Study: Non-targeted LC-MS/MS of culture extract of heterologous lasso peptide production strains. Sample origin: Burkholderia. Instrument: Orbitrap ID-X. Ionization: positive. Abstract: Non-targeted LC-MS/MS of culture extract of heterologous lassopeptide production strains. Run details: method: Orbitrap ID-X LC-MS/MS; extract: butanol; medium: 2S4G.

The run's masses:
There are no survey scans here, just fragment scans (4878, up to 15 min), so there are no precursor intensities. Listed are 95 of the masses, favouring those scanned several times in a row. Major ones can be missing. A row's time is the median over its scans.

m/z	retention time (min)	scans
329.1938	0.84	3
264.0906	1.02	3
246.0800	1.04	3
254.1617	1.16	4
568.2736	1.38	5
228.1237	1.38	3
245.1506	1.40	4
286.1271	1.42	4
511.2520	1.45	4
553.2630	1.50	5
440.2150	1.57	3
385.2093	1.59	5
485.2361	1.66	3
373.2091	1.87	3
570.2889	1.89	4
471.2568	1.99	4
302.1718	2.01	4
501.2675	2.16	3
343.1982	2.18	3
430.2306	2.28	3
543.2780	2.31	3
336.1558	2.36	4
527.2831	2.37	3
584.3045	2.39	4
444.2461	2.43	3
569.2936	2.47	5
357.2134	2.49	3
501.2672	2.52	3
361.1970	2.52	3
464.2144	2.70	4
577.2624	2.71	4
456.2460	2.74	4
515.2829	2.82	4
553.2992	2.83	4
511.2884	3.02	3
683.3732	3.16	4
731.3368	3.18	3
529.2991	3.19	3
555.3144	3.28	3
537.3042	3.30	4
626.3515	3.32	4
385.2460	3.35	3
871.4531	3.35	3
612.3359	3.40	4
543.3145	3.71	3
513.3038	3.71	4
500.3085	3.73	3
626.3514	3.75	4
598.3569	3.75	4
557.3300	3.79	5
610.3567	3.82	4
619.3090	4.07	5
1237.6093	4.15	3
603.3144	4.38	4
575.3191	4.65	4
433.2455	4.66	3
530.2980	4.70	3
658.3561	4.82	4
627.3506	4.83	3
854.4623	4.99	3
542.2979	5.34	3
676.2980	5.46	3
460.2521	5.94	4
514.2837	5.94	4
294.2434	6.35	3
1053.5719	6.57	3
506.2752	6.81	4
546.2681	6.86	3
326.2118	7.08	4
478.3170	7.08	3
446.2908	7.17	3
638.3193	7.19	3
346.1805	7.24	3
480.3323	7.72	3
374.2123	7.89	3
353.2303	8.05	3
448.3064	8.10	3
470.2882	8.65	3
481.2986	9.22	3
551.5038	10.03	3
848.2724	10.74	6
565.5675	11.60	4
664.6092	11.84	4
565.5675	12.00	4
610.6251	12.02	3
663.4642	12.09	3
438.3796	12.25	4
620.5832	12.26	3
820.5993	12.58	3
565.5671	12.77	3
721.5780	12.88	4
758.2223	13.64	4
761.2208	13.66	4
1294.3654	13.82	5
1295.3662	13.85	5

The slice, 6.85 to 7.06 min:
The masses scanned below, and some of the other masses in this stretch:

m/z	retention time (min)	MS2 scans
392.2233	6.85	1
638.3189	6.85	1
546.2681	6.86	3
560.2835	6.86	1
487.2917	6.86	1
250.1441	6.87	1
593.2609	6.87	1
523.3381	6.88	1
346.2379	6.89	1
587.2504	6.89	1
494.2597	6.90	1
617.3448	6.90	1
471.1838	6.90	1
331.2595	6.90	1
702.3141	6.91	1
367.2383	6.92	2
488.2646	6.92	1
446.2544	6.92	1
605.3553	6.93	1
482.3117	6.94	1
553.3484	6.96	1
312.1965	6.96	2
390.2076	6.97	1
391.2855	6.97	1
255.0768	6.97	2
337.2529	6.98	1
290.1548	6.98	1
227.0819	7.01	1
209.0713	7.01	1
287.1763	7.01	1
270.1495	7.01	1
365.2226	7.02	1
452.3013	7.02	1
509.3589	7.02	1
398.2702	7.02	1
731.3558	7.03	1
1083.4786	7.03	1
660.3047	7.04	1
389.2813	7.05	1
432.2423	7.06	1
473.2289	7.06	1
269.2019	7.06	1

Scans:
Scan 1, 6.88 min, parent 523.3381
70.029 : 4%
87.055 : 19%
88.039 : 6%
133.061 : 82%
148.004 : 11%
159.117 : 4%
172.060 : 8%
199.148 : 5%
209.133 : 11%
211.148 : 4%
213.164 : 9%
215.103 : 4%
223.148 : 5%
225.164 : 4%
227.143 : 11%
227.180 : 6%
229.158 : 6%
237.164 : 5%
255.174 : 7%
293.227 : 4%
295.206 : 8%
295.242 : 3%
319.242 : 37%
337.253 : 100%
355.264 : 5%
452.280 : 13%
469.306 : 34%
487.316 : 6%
Asn-CA, C28H46N2O7, [M+H]+, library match (level 2). SMILES CC(CCC(=O)NC(CC(N)=O)C(=O)O)C1CCC2C3C(O)CC4CC(O)CCC4(C)C3CC(O)C12C No standard was run, so an isomer is possible.
Assigned peaks: 87.055 C3H7N2O+ | 88.039 C3H6NO2+ | 133.061 C4H9N2O3+ | 159.117 C12H15+ | 172.060 C7H10NO4+ | 199.148 C15H19+ | 209.133 C16H17+ | 211.148 C16H19+ | 213.164 C16H21+ | 215.103 C9H15N2O4+ | 223.148 C17H19+ | 225.164 C17H21+ | 227.143 C16H19O+ | 227.180 C17H23+ | 229.158 C16H21O+ | 237.164 C18H21+ | 255.174 C18H23O+ | 295.242 C22H31+ | 355.264 C24H35O2+ | 452.280 C28H38NO4+ | 469.306 C28H41N2O4+ (3 H2O lost) | 487.316 C28H43N2O5+ (2 H2O lost)

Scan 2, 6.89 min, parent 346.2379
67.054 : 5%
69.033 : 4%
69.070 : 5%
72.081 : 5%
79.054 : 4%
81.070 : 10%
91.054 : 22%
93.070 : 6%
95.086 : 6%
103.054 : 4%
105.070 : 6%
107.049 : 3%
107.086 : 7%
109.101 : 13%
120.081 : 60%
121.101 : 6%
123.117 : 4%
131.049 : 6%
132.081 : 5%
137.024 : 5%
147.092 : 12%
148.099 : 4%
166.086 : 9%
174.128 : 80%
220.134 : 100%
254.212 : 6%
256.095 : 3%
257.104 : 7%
C21H32NO3+; most likely C21H31NO3 as [M+H]+. No structure assigned. Estimated probability 0.76.
Assigned peaks: 67.054 C5H7+ | 69.070 C5H9+ | 72.081 C4H10N+ | 79.054 C6H7+ | 81.070 C6H9+ | 91.054 C7H7+ | 93.070 C7H9+ | 95.086 C7H11+ | 103.054 C8H7+ | 105.070 C8H9+ | 107.086 C8H11+ | 109.101 C8H13+ | 120.081 C8H10N+ | 121.101 C9H13+ | 123.117 C9H15+ | 131.049 C9H7O+ | 132.081 C9H10N+ | 137.024 C7H5O3+ | 166.086 C9H12NO2+ | 174.128 C12H16N+ | 220.134 C13H18NO2+ | 254.212 C15H28NO2+ (C6H4O lost)

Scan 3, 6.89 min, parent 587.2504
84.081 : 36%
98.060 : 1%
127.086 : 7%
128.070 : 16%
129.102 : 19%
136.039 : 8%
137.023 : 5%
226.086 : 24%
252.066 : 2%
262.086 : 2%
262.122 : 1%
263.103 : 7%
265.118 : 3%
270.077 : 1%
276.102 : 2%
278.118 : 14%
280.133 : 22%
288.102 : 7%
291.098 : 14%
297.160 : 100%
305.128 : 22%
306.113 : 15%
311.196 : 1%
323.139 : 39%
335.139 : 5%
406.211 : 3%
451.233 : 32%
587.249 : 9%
Fragments with one fitting formula: 129.102 C6H13N2O+, 128.070 C6H10NO2+, 127.086 C6H11N2O+, 84.081 C5H10N+.

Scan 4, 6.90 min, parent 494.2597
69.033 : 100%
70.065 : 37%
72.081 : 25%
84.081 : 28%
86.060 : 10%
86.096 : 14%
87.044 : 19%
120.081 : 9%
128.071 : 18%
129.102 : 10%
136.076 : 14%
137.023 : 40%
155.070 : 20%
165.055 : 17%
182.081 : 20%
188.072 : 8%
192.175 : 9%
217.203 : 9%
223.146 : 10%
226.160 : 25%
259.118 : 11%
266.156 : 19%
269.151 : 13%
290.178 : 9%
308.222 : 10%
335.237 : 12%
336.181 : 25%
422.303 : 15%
The ion is C22H40NO11+. This scan alone may not settle the call. Estimated probability 0.91.
Assigned peaks: 69.033 C4H5O+ | 87.044 C4H7O2+ | 137.023 C7H5O3+ | 155.070 C8H11O3+ | 165.055 C9H9O3+ | 182.081 C9H12NO3+ | 188.072 C11H10NO2+ | 192.175 C13H22N+ | 226.160 C16H20N+ | 259.118 C12H19O6+ | 308.222 C18H30NO3+

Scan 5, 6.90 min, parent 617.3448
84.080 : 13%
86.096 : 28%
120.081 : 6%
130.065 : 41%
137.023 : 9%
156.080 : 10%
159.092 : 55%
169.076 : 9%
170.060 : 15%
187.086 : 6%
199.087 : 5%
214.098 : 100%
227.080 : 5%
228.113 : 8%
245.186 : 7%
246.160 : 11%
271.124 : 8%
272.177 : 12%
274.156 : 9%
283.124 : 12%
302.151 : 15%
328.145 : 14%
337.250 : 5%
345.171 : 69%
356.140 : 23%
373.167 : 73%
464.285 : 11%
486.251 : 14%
C34H45N6O5+; most likely C34H44N6O5 as [M+H]+. No structure assigned. Estimated probability 0.99.
Assigned peaks: 84.080 C5H10N+ | 86.096 C5H12N+ | 120.081 C8H10N+ | 130.065 C9H8N+ | 137.023 C7H5O3+ | 156.080 C11H10N+ | 159.092 C10H11N2+ | 169.076 C11H9N2+ | 170.060 C11H8NO+ | 187.086 C11H11N2O+ | 199.087 C12H11N2O+ | 214.098 C12H12N3O+ | 228.113 C13H14N3O+ | 245.186 C12H25N2O3+ | 246.160 C14H20N3O+ | 271.124 C19H15N2+ | 272.177 C16H22N3O+ | 274.156 C15H20N3O2+ | 283.124 C20H15N2+ | 302.151 C16H20N3O3+ | 328.145 C21H18N3O+ | 337.250 C19H33N2O3+ | 345.171 C21H21N4O+ | 356.140 C22H18N3O2+ | 373.167 C22H21N4O2+ | 486.251 C28H32N5O3+

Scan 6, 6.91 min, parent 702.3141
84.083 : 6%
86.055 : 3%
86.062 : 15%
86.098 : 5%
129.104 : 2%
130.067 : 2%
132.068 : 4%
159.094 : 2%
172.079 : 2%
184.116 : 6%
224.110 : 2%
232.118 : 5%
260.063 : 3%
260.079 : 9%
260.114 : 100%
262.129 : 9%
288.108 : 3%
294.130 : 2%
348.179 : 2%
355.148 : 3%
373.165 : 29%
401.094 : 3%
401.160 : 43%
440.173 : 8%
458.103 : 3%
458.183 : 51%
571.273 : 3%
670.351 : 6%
Ranked ion formulas (unconfirmed): C37H52NO8S2+, score 0.29.

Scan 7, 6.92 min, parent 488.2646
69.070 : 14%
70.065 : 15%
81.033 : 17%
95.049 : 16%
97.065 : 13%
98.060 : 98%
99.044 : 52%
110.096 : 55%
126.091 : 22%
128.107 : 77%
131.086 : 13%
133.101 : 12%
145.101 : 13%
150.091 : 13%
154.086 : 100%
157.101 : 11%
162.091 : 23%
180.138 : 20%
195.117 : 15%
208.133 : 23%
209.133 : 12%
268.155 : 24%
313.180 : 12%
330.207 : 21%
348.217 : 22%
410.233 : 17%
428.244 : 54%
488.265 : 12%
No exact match. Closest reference: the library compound, CC(=O)OC(C)C=CC(=O)NC1CC(C)C(CC=C(C)C=CC2OC(C)(O)CC3(CO3)C2O)OC1C ([M+H-2H2O]+ 472.2694), shifted by +15.9949 (+O). Ion formula C27H38NO7+. The formula is firmer than the structure.
Assigned peaks: 69.070 C5H9+ | 70.065 C4H8N+ | 81.033 C5H5O+ | 95.049 C6H7O+ | 97.065 C6H9O+ | 98.060 C5H8NO+ | 99.044 C5H7O2+ | 110.096 C7H12N+ | 126.091 C7H12NO+ | 128.107 C7H14NO+ | 131.086 C10H11+ | 145.101 C11H13+ | 154.086 C8H12NO2+ | 157.101 C12H13+ | 162.091 C10H12NO+ | 180.138 C11H18NO+ | 195.117 C15H15+ | 208.133 C12H18NO2+ | 268.155 C14H22NO4+ | 313.180 C20H25O3+ | 330.207 C20H28NO3+ | 348.217 C20H30NO4+ | 410.233 C25H32NO4+ (C2H6O3 lost) | 428.244 C25H34NO5+ (C2H4O2 lost) | 488.265 C27H38NO7+ (precursor)

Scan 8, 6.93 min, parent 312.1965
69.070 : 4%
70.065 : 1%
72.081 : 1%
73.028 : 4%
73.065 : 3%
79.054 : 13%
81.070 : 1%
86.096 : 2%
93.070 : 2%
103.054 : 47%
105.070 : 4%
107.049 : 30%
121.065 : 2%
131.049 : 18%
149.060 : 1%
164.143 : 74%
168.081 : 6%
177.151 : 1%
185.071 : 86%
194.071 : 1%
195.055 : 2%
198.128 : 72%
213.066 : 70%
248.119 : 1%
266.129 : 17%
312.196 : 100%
Best ion formula, uncertain: C20H26NO2+. Estimated probability 0.51.
Assigned peaks: 69.070 C5H9+ | 73.028 C3H5O2+ | 79.054 C6H7+ | 103.054 C8H7+ | 105.070 C8H9+ | 107.049 C7H7O+ | 131.049 C9H7O+ | 164.143 C11H18N+ | 168.081 C12H10N+ | 198.128 C14H16N+ | 312.196 C20H26NO2+ (precursor)

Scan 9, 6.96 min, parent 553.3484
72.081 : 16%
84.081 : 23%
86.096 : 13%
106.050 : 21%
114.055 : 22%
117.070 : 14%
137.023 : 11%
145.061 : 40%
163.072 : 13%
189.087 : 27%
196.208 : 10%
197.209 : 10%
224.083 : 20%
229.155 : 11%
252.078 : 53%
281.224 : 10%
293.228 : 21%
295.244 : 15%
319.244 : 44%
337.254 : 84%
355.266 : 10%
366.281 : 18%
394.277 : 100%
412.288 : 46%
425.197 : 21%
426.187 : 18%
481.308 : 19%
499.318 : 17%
C29H49N2O8+; most likely C29H48N2O8 as [M+H]+. No structure assigned.

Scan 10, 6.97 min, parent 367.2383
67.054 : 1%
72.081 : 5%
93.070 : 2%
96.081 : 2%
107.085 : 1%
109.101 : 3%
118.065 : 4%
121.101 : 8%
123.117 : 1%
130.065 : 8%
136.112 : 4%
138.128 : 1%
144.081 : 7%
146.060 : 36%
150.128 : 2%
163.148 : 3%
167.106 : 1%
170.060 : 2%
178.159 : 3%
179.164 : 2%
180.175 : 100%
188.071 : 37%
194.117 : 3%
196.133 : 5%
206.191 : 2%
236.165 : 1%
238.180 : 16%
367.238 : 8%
C23H31N2O2+; most likely C23H30N2O2 as [M+H]+. No structure assigned. Estimated probability 0.82.
Assigned peaks: 72.081 C4H10N+ | 121.101 C9H13+ | 130.065 C9H8N+ | 136.112 C9H14N+ | 144.081 C10H10N+ | 146.060 C9H8NO+ | 180.175 C12H22N+ | 188.071 C11H10NO2+ | 196.133 C11H18NO2+ | 238.180 C14H24NO2+ | 367.238 C23H31N2O2+ (precursor)

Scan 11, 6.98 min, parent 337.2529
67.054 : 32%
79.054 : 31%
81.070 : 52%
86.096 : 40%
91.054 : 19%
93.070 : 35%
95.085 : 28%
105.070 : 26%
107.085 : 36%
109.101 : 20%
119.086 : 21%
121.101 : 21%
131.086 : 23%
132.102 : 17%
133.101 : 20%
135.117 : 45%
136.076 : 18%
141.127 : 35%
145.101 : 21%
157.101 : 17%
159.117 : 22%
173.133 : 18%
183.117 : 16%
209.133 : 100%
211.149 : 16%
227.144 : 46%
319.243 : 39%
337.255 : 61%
Mass differences fit H2O to 319.243. Fragments with one fitting formula: 173.133 C13H17+, 159.117 C12H15+, 157.101 C12H13+, 145.101 C11H13+, 141.127 C9H17O+, 136.076 C8H10NO+, 135.117 C10H15+, 133.101 C10H13+, 132.102 C6H14NO2+, 131.086 C10H11+, 121.101 C9H13+, 119.086 C9H11+, 109.101 C8H13+, 107.085 C8H11+, 105.070 C8H9+, 95.085 C7H11+, 93.070 C7H9+, 91.054 C7H7+, 86.096 C5H12N+, 81.070 C6H9+, 79.054 C6H7+, 67.054 C5H7+.

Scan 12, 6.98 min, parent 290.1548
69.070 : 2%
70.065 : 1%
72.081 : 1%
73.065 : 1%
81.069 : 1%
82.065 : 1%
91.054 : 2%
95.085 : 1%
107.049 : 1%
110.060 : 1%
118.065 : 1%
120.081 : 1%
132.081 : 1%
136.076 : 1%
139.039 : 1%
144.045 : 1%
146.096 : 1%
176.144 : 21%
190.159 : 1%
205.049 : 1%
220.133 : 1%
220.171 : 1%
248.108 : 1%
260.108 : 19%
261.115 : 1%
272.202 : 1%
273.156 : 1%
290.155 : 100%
Ranked ion formulas (unconfirmed): C20H20NO+, score 0.85. If right, neutral C20H19NO, [M+H]+. Assuming C20H20NO+: assigned product ions: 260.108 C18H14NO+, 248.108 C17H14NO+, 146.096 C10H12N+, 118.065 C8H8N+, 110.060 C6H8NO+, 91.054 C7H7+, 73.065 C4H9O+, 70.065 C4H8N+, 69.070 C5H9+.

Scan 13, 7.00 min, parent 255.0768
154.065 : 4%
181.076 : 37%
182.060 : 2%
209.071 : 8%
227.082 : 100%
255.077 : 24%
The ion is C14H11N2O3+. Estimated probability 1.00.
Assigned peaks: 181.076 C12H9N2+ (C2H2O3 lost) | 209.071 C13H9N2O+ (CH2O2 lost) | 227.082 C13H11N2O2+ (CO lost) | 255.077 C14H11N2O3+ (precursor)

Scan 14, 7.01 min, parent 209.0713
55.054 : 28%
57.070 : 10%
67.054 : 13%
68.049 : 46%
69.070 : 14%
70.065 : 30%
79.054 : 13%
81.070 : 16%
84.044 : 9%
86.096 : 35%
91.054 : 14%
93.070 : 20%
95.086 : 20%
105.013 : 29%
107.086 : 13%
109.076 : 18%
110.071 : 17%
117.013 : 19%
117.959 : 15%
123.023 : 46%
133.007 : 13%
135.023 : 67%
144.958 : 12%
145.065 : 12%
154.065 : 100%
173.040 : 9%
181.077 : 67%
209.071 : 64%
Best ion formula, uncertain: C13H9N2O+.

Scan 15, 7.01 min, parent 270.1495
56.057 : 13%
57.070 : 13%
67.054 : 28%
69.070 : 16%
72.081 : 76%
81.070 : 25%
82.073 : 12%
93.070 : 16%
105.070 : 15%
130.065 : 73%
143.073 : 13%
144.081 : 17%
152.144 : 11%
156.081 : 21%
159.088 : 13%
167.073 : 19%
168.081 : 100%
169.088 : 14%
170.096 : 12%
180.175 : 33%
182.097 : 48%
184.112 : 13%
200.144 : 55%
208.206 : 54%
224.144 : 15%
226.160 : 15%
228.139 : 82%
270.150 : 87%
The ion is C17H20NO2+. Estimated probability 0.99.
Assigned peaks: 57.070 C4H9+ | 67.054 C5H7+ | 69.070 C5H9+ | 72.081 C4H10N+ | 81.070 C6H9+ | 93.070 C7H9+ | 105.070 C8H9+ | 130.065 C9H8N+ | 143.073 C10H9N+• | 144.081 C10H10N+ | 156.081 C11H10N+ | 167.073 C12H9N+• | 168.081 C12H10N+ | 169.088 C12H11N+• | 170.096 C12H12N+ | 182.097 C13H12N+ (C4H8O2 lost) | 184.112 C13H14N+ (C4H6O2 lost) | 200.144 C14H18N+ (C3H2O2 lost) | 224.144 C16H18N+ (CH2O2 lost) | 226.160 C16H20N+ (CO2 lost) | 228.139 C15H18NO+ (C2H2O lost) | 270.150 C17H20NO2+ (precursor)

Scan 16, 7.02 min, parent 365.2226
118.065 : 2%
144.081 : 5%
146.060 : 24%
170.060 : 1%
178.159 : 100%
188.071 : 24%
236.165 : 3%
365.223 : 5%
The ion is C23H29N2O2+. Estimated probability 0.97.
Assigned peaks: 144.081 C10H10N+ | 146.060 C9H8NO+ | 178.159 C12H20N+ | 188.071 C11H10NO2+ | 365.223 C23H29N2O2+ (precursor)

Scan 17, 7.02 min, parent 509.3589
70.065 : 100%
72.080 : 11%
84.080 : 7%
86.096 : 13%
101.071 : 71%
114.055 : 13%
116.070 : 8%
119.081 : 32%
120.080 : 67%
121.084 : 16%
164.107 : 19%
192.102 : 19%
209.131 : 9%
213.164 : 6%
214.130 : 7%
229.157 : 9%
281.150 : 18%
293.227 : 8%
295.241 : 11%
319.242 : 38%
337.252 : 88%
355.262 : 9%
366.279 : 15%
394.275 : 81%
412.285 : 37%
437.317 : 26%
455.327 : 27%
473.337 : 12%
C28H49N2O6+; most likely C28H48N2O6 as [M+H]+. No structure assigned. Estimated probability 0.94. Likely class: Steroids and steroid derivatives.
Chance of each structure for C28H48N2O6 [M+H]+: CC(CCC(=O)NCC(=O)NCCO)C1CCC2C3C(O)CC4CC(O)CCC4(C)C3CC(O)C12C (in silico), p=18% | not listed, p=82%
Assigned peaks: 70.065 C4H8N+ | 72.080 C4H10N+ | 84.080 C5H10N+ | 86.096 C5H12N+ | 101.071 C4H9N2O+ | 114.055 C5H8NO2+ | 116.070 C5H10NO2+ | 119.081 C4H11N2O2+ | 120.080 C8H10N+ | 164.107 C10H14NO+ | 192.102 C11H14NO2+ | 213.164 C16H21+ | 281.150 C14H21N2O4+ | 366.279 C25H36NO+ | 394.275 C26H36NO2+ | 412.285 C26H38NO3+ | 437.317 C28H41N2O2+ | 455.327 C28H43N2O3+ (3 H2O lost) | 473.337 C28H45N2O4+ (2 H2O lost)

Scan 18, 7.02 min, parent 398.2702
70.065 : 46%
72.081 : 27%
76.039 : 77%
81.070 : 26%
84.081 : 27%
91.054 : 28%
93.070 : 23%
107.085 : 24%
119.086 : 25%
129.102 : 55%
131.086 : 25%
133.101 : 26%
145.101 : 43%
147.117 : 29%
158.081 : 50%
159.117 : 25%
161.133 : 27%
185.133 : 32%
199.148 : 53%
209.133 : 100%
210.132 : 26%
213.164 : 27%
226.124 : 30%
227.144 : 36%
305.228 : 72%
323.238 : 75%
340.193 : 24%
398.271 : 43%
The ion is best explained as C25H36NO3+.
Assigned peaks: 70.065 C4H8N+ | 72.081 C4H10N+ | 76.039 C2H6NO2+ | 81.070 C6H9+ | 84.081 C5H10N+ | 91.054 C7H7+ | 93.070 C7H9+ | 107.085 C8H11+ | 119.086 C9H11+ | 131.086 C10H11+ | 133.101 C10H13+ | 145.101 C11H13+ | 147.117 C11H15+ | 158.081 C7H12NO3+ | 159.117 C12H15+ | 161.133 C12H17+ | 185.133 C14H17+ | 199.148 C15H19+ | 209.133 C16H17+ | 213.164 C16H21+ | 226.124 C15H16NO+ | 227.144 C16H19O+ | 305.228 C23H29+ (C2H7NO3 lost) | 323.238 C23H31O+ (C2H5NO2 lost) | 398.271 C25H36NO3+ (precursor)

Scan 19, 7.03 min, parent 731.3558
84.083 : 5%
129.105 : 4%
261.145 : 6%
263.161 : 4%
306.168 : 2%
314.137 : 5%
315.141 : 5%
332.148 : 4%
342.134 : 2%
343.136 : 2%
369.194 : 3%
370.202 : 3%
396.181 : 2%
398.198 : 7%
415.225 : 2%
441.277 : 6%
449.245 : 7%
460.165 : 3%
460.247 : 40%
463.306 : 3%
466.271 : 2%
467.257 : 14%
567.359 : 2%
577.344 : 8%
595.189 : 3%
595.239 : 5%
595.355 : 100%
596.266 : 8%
Ranked ion formulas (unconfirmed): C41H51N2O10+, score 0.09.

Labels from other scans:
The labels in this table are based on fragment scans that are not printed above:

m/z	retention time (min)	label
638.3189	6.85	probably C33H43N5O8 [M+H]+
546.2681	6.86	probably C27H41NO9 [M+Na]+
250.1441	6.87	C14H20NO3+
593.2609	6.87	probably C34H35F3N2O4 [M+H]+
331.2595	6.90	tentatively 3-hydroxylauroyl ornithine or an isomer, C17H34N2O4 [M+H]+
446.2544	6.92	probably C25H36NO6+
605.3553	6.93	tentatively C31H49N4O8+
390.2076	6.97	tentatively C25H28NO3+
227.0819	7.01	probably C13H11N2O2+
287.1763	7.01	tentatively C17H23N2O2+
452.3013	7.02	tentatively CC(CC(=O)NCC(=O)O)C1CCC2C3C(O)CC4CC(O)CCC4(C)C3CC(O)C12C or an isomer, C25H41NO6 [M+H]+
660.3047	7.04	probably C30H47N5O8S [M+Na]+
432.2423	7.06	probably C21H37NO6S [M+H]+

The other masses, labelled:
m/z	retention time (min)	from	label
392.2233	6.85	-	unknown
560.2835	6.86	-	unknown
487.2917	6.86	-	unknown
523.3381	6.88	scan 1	putatively Asn-CA, C28H46N2O7 [M+H]+
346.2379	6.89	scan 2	probably C21H31NO3 [M+H]+
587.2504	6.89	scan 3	unknown
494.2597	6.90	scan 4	probably C22H40NO11+
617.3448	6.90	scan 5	probably C34H44N6O5 [M+H]+
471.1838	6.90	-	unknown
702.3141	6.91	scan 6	unknown
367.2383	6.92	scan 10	probably C23H30N2O2 [M+H]+
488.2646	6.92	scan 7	C27H38NO7+
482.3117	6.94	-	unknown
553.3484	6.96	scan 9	probably C29H48N2O8 [M+H]+
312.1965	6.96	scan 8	tentatively C20H26NO2+
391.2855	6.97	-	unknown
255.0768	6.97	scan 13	C14H11N2O3+
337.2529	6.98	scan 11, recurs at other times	unknown (perhaps background, or a peak's tail)
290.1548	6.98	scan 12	unknown
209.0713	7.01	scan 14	tentatively C13H9N2O+
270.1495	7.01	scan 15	C17H20NO2+
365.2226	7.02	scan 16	C23H29N2O2+
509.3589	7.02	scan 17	probably C28H48N2O6 [M+H]+
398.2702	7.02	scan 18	C25H36NO3+
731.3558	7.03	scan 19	unknown
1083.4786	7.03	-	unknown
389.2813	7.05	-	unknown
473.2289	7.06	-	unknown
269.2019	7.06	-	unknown